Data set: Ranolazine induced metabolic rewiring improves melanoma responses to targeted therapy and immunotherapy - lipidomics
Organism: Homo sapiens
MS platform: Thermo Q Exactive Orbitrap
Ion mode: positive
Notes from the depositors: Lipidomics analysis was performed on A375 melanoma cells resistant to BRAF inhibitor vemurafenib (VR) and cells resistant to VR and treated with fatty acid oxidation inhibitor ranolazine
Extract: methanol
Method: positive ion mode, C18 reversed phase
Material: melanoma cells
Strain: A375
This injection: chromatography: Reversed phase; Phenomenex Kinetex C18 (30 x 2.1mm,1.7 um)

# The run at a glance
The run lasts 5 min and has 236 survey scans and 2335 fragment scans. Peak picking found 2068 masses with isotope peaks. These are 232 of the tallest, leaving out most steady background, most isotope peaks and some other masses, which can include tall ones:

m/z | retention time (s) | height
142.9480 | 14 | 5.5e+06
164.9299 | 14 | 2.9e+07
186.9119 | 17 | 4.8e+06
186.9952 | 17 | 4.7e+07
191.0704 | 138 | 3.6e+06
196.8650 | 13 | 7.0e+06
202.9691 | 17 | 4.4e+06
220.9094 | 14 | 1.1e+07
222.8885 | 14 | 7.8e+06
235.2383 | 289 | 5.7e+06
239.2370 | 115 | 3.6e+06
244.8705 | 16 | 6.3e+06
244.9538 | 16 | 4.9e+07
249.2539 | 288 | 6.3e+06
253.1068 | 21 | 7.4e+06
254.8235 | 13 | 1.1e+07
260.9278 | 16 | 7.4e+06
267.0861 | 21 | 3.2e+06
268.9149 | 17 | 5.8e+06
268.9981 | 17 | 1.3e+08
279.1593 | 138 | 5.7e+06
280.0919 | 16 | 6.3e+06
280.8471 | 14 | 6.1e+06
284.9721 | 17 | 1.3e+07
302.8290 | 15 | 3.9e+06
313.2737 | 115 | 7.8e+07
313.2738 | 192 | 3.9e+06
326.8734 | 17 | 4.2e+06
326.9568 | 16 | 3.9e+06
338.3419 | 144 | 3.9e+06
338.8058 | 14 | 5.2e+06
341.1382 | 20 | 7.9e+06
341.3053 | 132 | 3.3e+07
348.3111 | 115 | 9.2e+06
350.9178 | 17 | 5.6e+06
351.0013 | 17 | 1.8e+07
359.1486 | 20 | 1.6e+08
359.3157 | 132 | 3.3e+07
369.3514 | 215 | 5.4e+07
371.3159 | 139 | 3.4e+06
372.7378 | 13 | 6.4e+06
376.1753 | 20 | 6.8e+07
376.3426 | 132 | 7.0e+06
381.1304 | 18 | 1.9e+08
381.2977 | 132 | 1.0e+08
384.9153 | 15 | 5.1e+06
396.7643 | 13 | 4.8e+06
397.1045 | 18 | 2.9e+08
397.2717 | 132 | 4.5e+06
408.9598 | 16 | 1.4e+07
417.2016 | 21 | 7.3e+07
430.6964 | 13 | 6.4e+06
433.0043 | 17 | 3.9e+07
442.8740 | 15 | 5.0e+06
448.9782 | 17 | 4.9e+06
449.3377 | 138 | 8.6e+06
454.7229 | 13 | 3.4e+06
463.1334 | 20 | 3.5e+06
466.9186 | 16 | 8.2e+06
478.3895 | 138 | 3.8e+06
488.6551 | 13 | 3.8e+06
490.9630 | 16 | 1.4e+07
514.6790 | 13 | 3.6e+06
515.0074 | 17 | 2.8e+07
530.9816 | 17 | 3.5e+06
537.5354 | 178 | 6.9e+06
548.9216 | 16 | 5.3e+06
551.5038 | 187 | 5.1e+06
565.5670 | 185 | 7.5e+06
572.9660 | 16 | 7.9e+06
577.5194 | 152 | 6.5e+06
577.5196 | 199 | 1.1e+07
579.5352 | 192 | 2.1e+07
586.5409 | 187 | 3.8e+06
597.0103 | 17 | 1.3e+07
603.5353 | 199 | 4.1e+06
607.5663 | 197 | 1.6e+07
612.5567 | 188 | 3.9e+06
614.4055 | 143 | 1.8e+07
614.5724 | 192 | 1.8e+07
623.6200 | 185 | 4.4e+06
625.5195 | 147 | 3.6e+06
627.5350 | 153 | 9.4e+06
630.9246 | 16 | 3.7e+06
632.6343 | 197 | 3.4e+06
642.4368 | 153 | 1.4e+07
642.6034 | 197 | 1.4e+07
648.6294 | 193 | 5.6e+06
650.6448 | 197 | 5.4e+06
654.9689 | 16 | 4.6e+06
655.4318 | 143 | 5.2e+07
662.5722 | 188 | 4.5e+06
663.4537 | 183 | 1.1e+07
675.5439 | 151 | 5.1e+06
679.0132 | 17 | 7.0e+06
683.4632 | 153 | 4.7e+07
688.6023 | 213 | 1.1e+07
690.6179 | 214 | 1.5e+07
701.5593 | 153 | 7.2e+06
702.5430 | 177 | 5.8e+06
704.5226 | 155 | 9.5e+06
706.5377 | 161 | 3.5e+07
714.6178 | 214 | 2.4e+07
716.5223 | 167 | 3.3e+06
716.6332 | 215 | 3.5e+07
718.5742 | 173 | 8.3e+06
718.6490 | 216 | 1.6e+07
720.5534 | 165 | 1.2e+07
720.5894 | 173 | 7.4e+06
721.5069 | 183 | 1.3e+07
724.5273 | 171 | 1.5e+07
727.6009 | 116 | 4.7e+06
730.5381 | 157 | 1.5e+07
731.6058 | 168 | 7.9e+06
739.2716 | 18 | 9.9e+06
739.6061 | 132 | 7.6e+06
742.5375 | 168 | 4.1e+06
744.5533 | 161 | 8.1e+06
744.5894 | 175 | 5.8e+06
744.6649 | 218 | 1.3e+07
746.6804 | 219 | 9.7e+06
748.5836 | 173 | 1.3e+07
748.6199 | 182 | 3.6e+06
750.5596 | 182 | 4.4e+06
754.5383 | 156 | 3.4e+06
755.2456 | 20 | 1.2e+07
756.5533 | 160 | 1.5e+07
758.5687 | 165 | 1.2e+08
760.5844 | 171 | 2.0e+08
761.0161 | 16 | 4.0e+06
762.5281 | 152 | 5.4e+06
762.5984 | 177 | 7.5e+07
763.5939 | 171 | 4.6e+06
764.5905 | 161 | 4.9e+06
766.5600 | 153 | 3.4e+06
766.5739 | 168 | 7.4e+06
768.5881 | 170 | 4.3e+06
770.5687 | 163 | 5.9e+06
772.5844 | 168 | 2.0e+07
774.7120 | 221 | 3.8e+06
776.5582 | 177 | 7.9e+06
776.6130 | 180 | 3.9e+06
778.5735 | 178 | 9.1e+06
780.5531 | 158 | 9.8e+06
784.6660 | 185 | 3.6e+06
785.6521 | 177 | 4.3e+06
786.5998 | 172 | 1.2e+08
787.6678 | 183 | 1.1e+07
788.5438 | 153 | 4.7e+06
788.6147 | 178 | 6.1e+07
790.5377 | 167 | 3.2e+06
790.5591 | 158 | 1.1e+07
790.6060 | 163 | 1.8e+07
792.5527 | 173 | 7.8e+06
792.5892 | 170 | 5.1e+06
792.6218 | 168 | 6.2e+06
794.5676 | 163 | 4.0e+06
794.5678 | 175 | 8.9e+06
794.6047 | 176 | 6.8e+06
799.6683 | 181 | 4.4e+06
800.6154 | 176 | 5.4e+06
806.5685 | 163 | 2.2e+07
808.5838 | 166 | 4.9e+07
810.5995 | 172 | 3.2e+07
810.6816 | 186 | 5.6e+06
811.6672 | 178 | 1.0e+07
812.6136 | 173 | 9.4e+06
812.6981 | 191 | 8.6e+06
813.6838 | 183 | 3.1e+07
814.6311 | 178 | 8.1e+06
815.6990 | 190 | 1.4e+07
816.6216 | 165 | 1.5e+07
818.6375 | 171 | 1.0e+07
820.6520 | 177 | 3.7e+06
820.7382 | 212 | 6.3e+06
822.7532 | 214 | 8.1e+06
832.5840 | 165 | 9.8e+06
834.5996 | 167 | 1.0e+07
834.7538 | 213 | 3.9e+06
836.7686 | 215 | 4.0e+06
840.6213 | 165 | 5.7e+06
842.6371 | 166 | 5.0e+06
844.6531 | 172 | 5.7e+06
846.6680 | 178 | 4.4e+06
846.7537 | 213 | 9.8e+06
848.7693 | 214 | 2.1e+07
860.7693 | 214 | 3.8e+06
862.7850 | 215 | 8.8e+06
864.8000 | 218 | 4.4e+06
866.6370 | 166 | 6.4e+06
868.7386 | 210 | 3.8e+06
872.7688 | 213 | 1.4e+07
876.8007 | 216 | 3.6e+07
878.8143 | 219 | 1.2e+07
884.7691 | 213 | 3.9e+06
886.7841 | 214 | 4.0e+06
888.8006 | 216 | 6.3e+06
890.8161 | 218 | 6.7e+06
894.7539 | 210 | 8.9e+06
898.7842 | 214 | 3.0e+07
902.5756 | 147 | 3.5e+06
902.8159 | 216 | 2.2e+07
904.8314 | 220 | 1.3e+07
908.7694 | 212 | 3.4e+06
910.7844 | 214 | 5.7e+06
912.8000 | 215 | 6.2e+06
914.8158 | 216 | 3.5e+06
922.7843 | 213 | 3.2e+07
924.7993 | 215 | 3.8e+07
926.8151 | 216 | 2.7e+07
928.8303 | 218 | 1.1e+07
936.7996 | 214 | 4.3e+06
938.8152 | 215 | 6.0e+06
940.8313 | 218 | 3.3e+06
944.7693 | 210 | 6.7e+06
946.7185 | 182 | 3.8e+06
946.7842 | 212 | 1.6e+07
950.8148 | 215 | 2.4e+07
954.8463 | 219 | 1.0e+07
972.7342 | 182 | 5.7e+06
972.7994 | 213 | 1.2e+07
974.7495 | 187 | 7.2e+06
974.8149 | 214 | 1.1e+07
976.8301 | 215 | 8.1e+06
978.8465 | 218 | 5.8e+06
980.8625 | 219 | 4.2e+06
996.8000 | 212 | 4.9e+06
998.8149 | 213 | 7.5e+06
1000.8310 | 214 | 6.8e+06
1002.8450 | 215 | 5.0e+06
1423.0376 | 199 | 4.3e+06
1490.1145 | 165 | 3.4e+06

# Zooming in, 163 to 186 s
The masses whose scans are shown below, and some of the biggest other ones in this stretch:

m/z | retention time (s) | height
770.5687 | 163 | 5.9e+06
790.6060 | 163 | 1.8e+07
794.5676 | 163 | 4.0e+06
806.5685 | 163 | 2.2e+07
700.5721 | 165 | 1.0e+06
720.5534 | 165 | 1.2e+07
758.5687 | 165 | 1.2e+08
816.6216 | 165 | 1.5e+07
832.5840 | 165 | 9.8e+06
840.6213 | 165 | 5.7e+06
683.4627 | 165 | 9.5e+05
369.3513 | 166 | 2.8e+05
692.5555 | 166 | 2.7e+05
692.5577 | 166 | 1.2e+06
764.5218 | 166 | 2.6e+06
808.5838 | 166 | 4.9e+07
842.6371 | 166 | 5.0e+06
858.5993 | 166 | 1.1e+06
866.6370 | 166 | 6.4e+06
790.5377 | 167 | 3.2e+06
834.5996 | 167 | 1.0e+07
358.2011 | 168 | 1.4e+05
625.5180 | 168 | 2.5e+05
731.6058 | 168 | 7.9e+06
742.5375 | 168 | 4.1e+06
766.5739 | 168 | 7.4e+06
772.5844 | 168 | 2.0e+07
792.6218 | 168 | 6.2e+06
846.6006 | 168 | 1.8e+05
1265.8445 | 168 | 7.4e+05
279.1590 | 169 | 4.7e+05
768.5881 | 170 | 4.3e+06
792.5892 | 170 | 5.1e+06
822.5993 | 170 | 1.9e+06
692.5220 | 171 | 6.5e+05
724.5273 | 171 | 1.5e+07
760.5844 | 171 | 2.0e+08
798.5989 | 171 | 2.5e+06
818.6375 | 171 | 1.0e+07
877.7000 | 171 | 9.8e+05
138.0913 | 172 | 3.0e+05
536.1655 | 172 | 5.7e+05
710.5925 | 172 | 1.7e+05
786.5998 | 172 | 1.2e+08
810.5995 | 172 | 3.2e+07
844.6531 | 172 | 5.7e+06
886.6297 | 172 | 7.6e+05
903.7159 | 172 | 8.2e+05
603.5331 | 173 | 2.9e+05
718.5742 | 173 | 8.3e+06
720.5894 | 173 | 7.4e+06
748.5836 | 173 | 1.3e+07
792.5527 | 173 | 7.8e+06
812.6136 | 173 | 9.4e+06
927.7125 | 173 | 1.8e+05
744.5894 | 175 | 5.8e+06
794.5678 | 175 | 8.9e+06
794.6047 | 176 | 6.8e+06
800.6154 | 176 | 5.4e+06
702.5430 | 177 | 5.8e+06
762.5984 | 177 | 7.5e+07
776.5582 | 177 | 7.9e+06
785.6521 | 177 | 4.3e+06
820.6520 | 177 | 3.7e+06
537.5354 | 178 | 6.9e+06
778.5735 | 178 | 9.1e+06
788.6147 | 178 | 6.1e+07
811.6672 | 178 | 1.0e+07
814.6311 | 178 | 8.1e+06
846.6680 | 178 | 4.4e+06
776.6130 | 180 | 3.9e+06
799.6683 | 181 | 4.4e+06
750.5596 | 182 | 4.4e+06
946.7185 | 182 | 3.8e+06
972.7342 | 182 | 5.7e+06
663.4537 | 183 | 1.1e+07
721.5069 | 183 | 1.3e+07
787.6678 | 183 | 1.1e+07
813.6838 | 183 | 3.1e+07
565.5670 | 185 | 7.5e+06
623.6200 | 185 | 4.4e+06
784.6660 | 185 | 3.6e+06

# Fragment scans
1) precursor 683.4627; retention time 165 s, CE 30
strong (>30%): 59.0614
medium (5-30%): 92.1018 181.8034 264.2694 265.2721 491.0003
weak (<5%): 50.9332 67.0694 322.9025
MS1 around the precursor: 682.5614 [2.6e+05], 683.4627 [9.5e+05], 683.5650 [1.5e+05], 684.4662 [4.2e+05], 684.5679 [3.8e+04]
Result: Composition C36H69NaO8P+; not identified further. This ion alone may not settle the call. Much of the strong signal is not assigned to this ion.

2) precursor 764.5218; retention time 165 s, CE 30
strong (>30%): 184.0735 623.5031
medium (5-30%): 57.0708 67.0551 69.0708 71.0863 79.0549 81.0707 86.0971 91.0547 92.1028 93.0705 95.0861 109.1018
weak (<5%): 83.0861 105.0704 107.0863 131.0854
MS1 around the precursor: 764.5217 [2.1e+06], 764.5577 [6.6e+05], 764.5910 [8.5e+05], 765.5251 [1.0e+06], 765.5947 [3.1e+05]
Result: Composition C41H76NNaO8P+; not identified further. Estimated probability 0.98. Likely class: Glycerophospholipids. This ion alone may not settle the call.
Fragment ions:
57.0708 C4H9+
67.0551 C5H7+
69.0708 C5H9+
71.0863 C5H11+
79.0549 C6H7+
81.0707 C6H9+
83.0861 C6H11+
86.0971 C5H12N+
91.0547 C7H7+
93.0705 C7H9+
95.0861 C7H11+
105.0704 C8H9+
109.1018 C8H13+
131.0854 C10H11+
623.5031 C39H68NaO4+

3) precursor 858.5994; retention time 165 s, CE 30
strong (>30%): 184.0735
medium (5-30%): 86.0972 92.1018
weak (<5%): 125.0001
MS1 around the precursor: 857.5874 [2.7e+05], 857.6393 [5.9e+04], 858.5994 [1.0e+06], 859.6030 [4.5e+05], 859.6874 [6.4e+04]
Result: Lipid: PC 42:8 (C50H84NO8P, [M+H]+). Only the total of carbons and double bonds is known.
Fragment ions:
86.0972 C5H12N+
184.0735 C5H15NO4P+

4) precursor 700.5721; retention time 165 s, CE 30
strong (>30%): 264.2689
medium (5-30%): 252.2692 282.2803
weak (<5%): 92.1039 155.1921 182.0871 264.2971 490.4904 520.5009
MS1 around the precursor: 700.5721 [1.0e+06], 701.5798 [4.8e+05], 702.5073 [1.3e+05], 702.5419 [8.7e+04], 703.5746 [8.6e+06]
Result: HexCer 18:1;O2/16:0, C40H77NO8, [M+H]+; hexosylceramide by its class-specific fragments. Double-bond positions are not determined.
Fragment ions:
252.2692 C17H34N+
264.2689 C18H34N+
282.2803 C18H36NO+

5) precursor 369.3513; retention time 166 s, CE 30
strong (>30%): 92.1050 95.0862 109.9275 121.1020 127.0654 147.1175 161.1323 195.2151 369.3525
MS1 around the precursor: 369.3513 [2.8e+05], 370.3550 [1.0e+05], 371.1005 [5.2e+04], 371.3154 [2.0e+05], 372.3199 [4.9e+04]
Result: Composition C27H45+; not identified further. A better scan would help confirm this.

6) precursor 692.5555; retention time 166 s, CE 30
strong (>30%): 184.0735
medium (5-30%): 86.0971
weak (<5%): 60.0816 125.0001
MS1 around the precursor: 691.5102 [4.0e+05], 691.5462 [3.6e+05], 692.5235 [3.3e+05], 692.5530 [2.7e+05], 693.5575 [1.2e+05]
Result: [M+H]+ of PC O-30:0, C38H78NO7P. Estimated probability 0.97.
Fragment ions:
86.0971 C5H12N+
184.0735 C5H15NO4P+

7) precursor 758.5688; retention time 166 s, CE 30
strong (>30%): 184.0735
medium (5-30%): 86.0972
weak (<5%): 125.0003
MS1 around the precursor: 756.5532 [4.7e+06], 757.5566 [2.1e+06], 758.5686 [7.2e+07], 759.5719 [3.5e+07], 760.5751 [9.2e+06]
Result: [M+H]+ of PC 34:2, C42H80NO8P. Estimated probability 0.97.
Fragment ions:
86.0972 C5H12N+
184.0735 C5H15NO4P+

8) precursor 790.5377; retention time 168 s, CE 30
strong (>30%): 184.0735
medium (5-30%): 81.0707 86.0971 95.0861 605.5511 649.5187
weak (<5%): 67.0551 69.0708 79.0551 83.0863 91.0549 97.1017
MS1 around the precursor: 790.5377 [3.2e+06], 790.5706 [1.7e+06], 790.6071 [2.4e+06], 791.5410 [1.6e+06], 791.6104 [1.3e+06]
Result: Composition C45H77NO8P+; not identified further. Estimated probability 0.98. Likely class: Glycerophospholipids. A better scan would help confirm this. The spectrum may be mixed.
Fragment ions:
81.0707 C6H9+
86.0971 C5H12N+
95.0861 C7H11+
184.0735 C5H15NO4P+
605.5511 C39H73O4+

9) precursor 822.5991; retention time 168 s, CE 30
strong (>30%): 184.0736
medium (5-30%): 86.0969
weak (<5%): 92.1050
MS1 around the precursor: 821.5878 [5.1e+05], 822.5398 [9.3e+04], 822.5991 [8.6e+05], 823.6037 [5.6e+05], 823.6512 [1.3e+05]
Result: Composition C47H85NO8P+; not identified further. Estimated probability 0.99. Likely class: Glycerophospholipids.
Fragment ions:
86.0969 C5H12N+
184.0736 C5H15NO4P+

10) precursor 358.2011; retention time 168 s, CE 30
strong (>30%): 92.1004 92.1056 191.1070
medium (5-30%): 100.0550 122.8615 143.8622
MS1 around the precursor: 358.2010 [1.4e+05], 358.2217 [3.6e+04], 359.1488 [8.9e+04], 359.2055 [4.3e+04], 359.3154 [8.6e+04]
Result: Tentative composition C21H28NO4+. A better scan would help confirm this. Much of the strong signal is not assigned to this ion.

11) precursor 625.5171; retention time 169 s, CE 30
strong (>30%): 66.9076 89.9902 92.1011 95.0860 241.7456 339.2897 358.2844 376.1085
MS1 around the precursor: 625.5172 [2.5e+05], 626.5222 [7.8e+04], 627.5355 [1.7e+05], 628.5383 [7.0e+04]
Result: Composition C39H70NaO4+; not identified further. This ion alone may not settle the call. Much of the strong signal is not assigned to this ion.

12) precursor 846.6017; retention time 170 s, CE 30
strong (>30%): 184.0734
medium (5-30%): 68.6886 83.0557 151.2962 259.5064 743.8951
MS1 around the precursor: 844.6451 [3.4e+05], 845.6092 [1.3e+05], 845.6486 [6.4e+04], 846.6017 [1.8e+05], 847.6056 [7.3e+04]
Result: Tentative composition C49H85NO8P+. Estimated probability 0.81. Likely class: Glycerophospholipids.
Fragment ions:
184.0734 C5H15NO4P+

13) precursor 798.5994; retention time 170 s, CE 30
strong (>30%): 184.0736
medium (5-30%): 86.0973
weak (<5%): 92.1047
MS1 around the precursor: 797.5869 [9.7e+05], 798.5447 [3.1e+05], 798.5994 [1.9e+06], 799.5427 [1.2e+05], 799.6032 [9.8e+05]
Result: Tentative composition C45H85NO8P+. Estimated probability 0.89. Likely class: Glycerophospholipids.
Fragment ions:
86.0973 C5H12N+
184.0736 C5H15NO4P+

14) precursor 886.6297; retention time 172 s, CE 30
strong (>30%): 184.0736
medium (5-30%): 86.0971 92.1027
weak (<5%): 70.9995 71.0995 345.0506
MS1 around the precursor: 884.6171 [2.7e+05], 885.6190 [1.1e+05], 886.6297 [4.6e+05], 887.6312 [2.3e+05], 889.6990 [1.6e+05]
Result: Tentative composition C50H90NNaO8P+. This ion alone may not settle the call. Estimated probability 0.79.
Fragment ions:
86.0971 C5H12N+

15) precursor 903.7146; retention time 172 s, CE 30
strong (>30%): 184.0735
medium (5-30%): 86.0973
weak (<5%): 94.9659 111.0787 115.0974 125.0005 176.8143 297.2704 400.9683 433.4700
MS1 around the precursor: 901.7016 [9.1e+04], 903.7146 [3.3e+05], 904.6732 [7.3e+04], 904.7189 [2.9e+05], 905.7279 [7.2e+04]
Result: Probably PC 42:2;O, C50H96NO9P, as [M+NH4]+. A better scan would help confirm this. Estimated probability 0.74.
Fragment ions:
86.0973 C5H12N+
184.0735 C5H15NO4P+

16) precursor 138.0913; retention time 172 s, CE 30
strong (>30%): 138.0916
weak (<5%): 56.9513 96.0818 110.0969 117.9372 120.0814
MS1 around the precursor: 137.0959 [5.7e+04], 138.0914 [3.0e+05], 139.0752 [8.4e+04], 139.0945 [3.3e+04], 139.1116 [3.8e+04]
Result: C8H12NO+; most likely C8H11NO as [M+H]+. No structure assigned. Estimated probability 0.71.
Ranked candidates for C8H11NO [M+H]+:
1,2,3,4,5,6-hexahydro-7H-cyclopenta[b]pyridin-7-one, O=C1CCC2=C1NCCC2, p=0.35
6-ethylidene-5-methylidenepiperidin-2-one, C=C1CCC(=O)NC1=CC, p=0.03
none of these, p=0.62
Fragment ions:
96.0818 C6H10N+ (loss of C2H2O)
110.0969 C7H12N+ (loss of CO)
120.0814 C8H10N+ (loss of H2O)
138.0916 precursor

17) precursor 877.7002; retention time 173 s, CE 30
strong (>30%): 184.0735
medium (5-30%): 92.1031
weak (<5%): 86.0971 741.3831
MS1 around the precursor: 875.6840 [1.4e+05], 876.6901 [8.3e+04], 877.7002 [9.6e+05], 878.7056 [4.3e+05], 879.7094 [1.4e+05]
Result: Tentatively the lipid PS O-42:1 (C48H94NO9P, [M+NH4]+). A better scan would help confirm this. Estimated probability 0.69.
Fragment ions:
86.0971 C5H12N+
184.0735 C5H15NO4P+

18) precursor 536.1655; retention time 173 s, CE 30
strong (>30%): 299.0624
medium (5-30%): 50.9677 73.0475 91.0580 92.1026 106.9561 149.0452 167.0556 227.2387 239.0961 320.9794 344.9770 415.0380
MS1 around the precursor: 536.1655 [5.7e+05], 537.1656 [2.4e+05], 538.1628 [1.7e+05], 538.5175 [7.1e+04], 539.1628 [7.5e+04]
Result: Likely siloxane background ion. Estimated probability 0.95.

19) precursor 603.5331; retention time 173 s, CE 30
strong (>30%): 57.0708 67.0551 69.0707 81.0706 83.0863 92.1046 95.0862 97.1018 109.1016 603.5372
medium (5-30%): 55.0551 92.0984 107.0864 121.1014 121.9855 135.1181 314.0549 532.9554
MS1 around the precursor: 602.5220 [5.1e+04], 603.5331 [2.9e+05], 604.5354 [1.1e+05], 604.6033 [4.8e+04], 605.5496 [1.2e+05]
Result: Composition C39H71O4+; not identified further. Estimated probability 1.00. Likely class: Glycerolipids.
Fragment ions:
55.0551 C4H7+
57.0708 C4H9+
67.0551 C5H7+
69.0707 C5H9+
81.0706 C6H9+
83.0863 C6H11+
95.0862 C7H11+
97.1018 C7H13+
107.0864 C8H11+
109.1016 C8H13+
121.1014 C9H13+
135.1181 C10H15+
603.5372 precursor

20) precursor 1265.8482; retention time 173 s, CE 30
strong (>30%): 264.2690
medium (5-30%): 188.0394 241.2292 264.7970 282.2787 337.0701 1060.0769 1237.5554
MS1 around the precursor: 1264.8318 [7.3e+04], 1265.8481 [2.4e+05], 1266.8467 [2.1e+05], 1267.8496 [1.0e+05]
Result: C65H121N2O21+; most likely C65H120N2O21 as [M+H]+. No structure assigned. Estimated probability 0.72.
Ranked candidates for C65H120N2O21 [M+H]+:
GM3 d18:1/24:0, CCCCCCCCCCCCCC=CC(O)C(COC1OC(CO)C(OC2OC(CO)C(O)C(OC3(C(=O)O)CC(O)C(NC(C)=O)C(C(O)C(O)CO)O3)C2O)C(O)C1O)NC(=O)CCCCCCCCCCCCCCCCCCCCCCC, p=0.39
GM3 d20:1/22:0, CCCCCCCCCCCCCCCC=CC(O)C(COC1OC(CO)C(OC2OC(CO)C(O)C(OC3(C(=O)O)CC(O)C(NC(C)=O)C(C(O)C(O)CO)O3)C2O)C(O)C1O)NC(=O)CCCCCCCCCCCCCCCCCCCCC, p=0.07
none of these, p=0.54
Fragment ions:
241.2292 C14H29N2O+
264.2690 C18H34N+
337.0701 C14H13N2O8+

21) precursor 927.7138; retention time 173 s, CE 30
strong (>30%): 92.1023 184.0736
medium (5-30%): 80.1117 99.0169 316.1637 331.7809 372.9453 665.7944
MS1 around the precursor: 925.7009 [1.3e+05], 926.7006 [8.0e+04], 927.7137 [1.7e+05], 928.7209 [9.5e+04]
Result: Tentatively the lipid PC 44:4;O (C52H96NO9P, [M+NH4]+). Estimated probability 0.59.
Fragment ions:
184.0736 C5H15NO4P+
316.1637 C14H24N2O6+•

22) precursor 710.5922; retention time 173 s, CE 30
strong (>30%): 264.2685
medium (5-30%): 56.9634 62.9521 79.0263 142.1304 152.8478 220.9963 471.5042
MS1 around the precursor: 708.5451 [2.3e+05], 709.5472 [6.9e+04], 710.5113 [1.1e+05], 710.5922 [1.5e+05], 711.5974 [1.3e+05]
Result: Tentative composition C42H80NO7+.

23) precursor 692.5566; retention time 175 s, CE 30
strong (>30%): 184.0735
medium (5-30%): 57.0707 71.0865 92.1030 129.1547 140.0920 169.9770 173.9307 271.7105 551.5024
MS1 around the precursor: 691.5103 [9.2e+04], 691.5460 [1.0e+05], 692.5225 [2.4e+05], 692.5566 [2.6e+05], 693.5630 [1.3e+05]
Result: Lipid: PC O-30:0 (C38H78NO7P, [M+H]+). Only the total of carbons and double bonds is known.
Fragment ions:
57.0707 C4H9+
71.0865 C5H11+
184.0735 C5H15NO4P+

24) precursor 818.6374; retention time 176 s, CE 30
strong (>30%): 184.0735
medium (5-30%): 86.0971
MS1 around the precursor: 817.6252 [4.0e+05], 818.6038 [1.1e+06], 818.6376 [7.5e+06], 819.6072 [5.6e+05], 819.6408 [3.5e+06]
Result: Tentative composition C47H90NNaO6P+. This ion alone may not settle the call. Estimated probability 0.54.
Fragment ions:
86.0971 C5H12N+

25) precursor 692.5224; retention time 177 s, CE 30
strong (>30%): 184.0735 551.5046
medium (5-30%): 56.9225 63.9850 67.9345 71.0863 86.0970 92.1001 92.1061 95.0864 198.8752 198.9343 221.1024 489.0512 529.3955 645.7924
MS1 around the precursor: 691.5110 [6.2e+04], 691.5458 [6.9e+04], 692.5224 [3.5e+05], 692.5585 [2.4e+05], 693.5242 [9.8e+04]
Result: Tentative composition C37H75NO8P+. Estimated probability 0.88. Likely class: Glycerophospholipids.
Fragment ions:
71.0863 C5H11+
86.0970 C5H12N+
95.0864 C7H11+
184.0735 C5H15NO4P+
551.5046 C35H67O4+

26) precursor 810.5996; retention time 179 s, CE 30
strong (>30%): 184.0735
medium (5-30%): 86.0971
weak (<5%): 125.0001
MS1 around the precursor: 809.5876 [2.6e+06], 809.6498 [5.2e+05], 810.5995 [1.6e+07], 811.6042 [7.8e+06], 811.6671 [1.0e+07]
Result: C46H85NO8P+; most likely C46H84NO8P as [M+H]+. No structure assigned. Estimated probability 0.93. Likely class: Glycerophospholipids.
Fragment ions:
86.0971 C5H12N+
184.0735 C5H15NO4P+

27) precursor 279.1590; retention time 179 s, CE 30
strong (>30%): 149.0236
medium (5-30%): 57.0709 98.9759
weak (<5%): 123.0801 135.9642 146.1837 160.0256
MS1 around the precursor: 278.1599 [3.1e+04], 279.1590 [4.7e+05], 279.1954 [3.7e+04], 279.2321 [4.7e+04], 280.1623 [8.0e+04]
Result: [M+H]+ of C16H22O4; best candidate, uncertain: MEHP, CCCCC(CC)COC(=O)c1ccccc1C(=O)O. Estimated probability 0.53. Likely class: Benzene and substituted derivatives.
Ranked candidates for C16H22O4 [M+H]+:
MEHP, CCCCC(CC)COC(=O)c1ccccc1C(=O)O, p=0.53
Dibutyl phthalate, CCCCOC(=O)c1ccccc1C(=O)OCCCC, p=0.08
Octyl hydrogen phthalate, CCCCCCCCOC(=O)c1ccccc1C(=O)O, p=0.06
Diisobutyl phthalate, CC(C)COC(=O)c1ccccc1C(=O)OCC(C)C, p=0.04
none of these, p=0.29
Fragment ions:
57.0709 C4H9+
149.0236 C8H5O3+

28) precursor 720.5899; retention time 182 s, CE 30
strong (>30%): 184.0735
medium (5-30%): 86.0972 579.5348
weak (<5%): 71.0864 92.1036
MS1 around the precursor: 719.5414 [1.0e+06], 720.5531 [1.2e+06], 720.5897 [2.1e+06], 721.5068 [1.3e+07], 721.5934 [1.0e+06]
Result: Lipid: PC O-32:0 (C40H82NO7P, [M+H]+). Sum composition; the individual chains are not resolved.
Fragment ions:
86.0972 C5H12N+
184.0735 C5H15NO4P+

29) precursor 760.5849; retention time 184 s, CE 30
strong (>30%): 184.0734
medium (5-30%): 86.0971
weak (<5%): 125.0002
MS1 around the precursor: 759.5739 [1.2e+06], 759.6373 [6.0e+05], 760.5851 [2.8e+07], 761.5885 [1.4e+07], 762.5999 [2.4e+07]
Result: Lipid: PC 34:1 (C42H82NO8P, [M+H]+).
Fragment ions:
86.0971 C5H12N+
184.0734 C5H15NO4P+

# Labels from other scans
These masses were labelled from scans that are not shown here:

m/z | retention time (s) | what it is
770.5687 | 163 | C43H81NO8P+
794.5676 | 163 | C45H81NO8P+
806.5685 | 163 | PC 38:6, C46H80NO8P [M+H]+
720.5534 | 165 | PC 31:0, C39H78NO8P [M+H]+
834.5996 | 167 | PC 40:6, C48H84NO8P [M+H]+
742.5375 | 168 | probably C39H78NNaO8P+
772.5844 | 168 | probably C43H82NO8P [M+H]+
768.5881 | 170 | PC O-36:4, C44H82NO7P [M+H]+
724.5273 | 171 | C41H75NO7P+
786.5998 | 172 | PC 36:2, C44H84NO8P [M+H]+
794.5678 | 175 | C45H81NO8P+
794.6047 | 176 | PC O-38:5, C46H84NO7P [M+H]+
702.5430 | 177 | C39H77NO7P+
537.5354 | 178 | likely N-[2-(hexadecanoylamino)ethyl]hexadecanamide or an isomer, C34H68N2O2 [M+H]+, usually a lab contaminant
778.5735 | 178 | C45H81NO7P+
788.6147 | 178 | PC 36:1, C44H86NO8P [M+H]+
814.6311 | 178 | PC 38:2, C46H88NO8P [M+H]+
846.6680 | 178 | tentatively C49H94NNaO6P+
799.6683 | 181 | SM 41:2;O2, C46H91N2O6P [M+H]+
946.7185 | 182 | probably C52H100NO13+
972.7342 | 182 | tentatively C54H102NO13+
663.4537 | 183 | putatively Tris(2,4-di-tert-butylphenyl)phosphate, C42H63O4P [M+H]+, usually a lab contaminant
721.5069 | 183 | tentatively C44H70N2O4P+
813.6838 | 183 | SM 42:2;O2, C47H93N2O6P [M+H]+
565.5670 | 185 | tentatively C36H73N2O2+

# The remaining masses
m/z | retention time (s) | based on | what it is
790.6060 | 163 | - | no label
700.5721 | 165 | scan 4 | HexCer 18:1;O2/16:0, C40H77NO8 [M+H]+
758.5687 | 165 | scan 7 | PC 34:2, C42H80NO8P [M+H]+
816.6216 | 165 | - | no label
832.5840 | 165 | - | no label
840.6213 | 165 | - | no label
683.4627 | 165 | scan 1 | probably C36H69NaO8P+ (the spectrum may be mixed)
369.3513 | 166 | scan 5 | probably C27H45+
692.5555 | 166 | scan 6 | PC O-30:0, C38H78NO7P [M+H]+
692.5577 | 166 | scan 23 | PC O-30:0, C38H78NO7P [M+H]+
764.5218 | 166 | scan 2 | probably C41H76NNaO8P+
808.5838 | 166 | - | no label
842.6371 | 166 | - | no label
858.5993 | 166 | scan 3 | PC 42:8, C50H84NO8P [M+H]+
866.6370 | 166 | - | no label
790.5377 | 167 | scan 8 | probably C45H77NO8P+ (the spectrum may be mixed)
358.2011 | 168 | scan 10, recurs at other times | tentatively C21H28NO4+ (the spectrum may be mixed) (perhaps background, or a peak's tail)
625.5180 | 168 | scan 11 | probably C39H70NaO4+ (the spectrum may be mixed)
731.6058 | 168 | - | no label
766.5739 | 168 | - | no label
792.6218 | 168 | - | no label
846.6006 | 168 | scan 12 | tentatively C49H85NO8P+
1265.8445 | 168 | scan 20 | probably C65H120N2O21 [M+H]+
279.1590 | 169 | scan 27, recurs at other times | tentatively MEHP, C16H22O4 [M+H]+, usually a lab contaminant (perhaps background, or a peak's tail)
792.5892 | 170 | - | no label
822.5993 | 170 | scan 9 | C47H85NO8P+
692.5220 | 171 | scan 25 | tentatively C37H75NO8P+
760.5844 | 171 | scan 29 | PC 34:1, C42H82NO8P [M+H]+
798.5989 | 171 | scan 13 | tentatively C45H85NO8P+
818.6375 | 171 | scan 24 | tentatively C47H90NNaO6P+
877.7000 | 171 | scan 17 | tentatively PS O-42:1, C48H94NO9P [M+NH4]+
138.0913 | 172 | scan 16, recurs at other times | probably C8H11NO [M+H]+ (perhaps background, or a peak's tail)
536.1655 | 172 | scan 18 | probably a siloxane background ion
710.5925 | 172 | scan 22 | tentatively C42H80NO7+
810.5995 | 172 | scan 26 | probably C46H84NO8P [M+H]+
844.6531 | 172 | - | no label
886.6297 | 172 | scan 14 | tentatively C50H90NNaO8P+
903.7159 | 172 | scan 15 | likely PC 42:2;O, C50H96NO9P [M+NH4]+
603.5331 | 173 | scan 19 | C39H71O4+
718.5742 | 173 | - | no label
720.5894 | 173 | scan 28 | PC O-32:0, C40H82NO7P [M+H]+
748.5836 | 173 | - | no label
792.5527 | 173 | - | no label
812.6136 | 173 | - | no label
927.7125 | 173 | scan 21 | tentatively PC 44:4;O, C52H96NO9P [M+NH4]+
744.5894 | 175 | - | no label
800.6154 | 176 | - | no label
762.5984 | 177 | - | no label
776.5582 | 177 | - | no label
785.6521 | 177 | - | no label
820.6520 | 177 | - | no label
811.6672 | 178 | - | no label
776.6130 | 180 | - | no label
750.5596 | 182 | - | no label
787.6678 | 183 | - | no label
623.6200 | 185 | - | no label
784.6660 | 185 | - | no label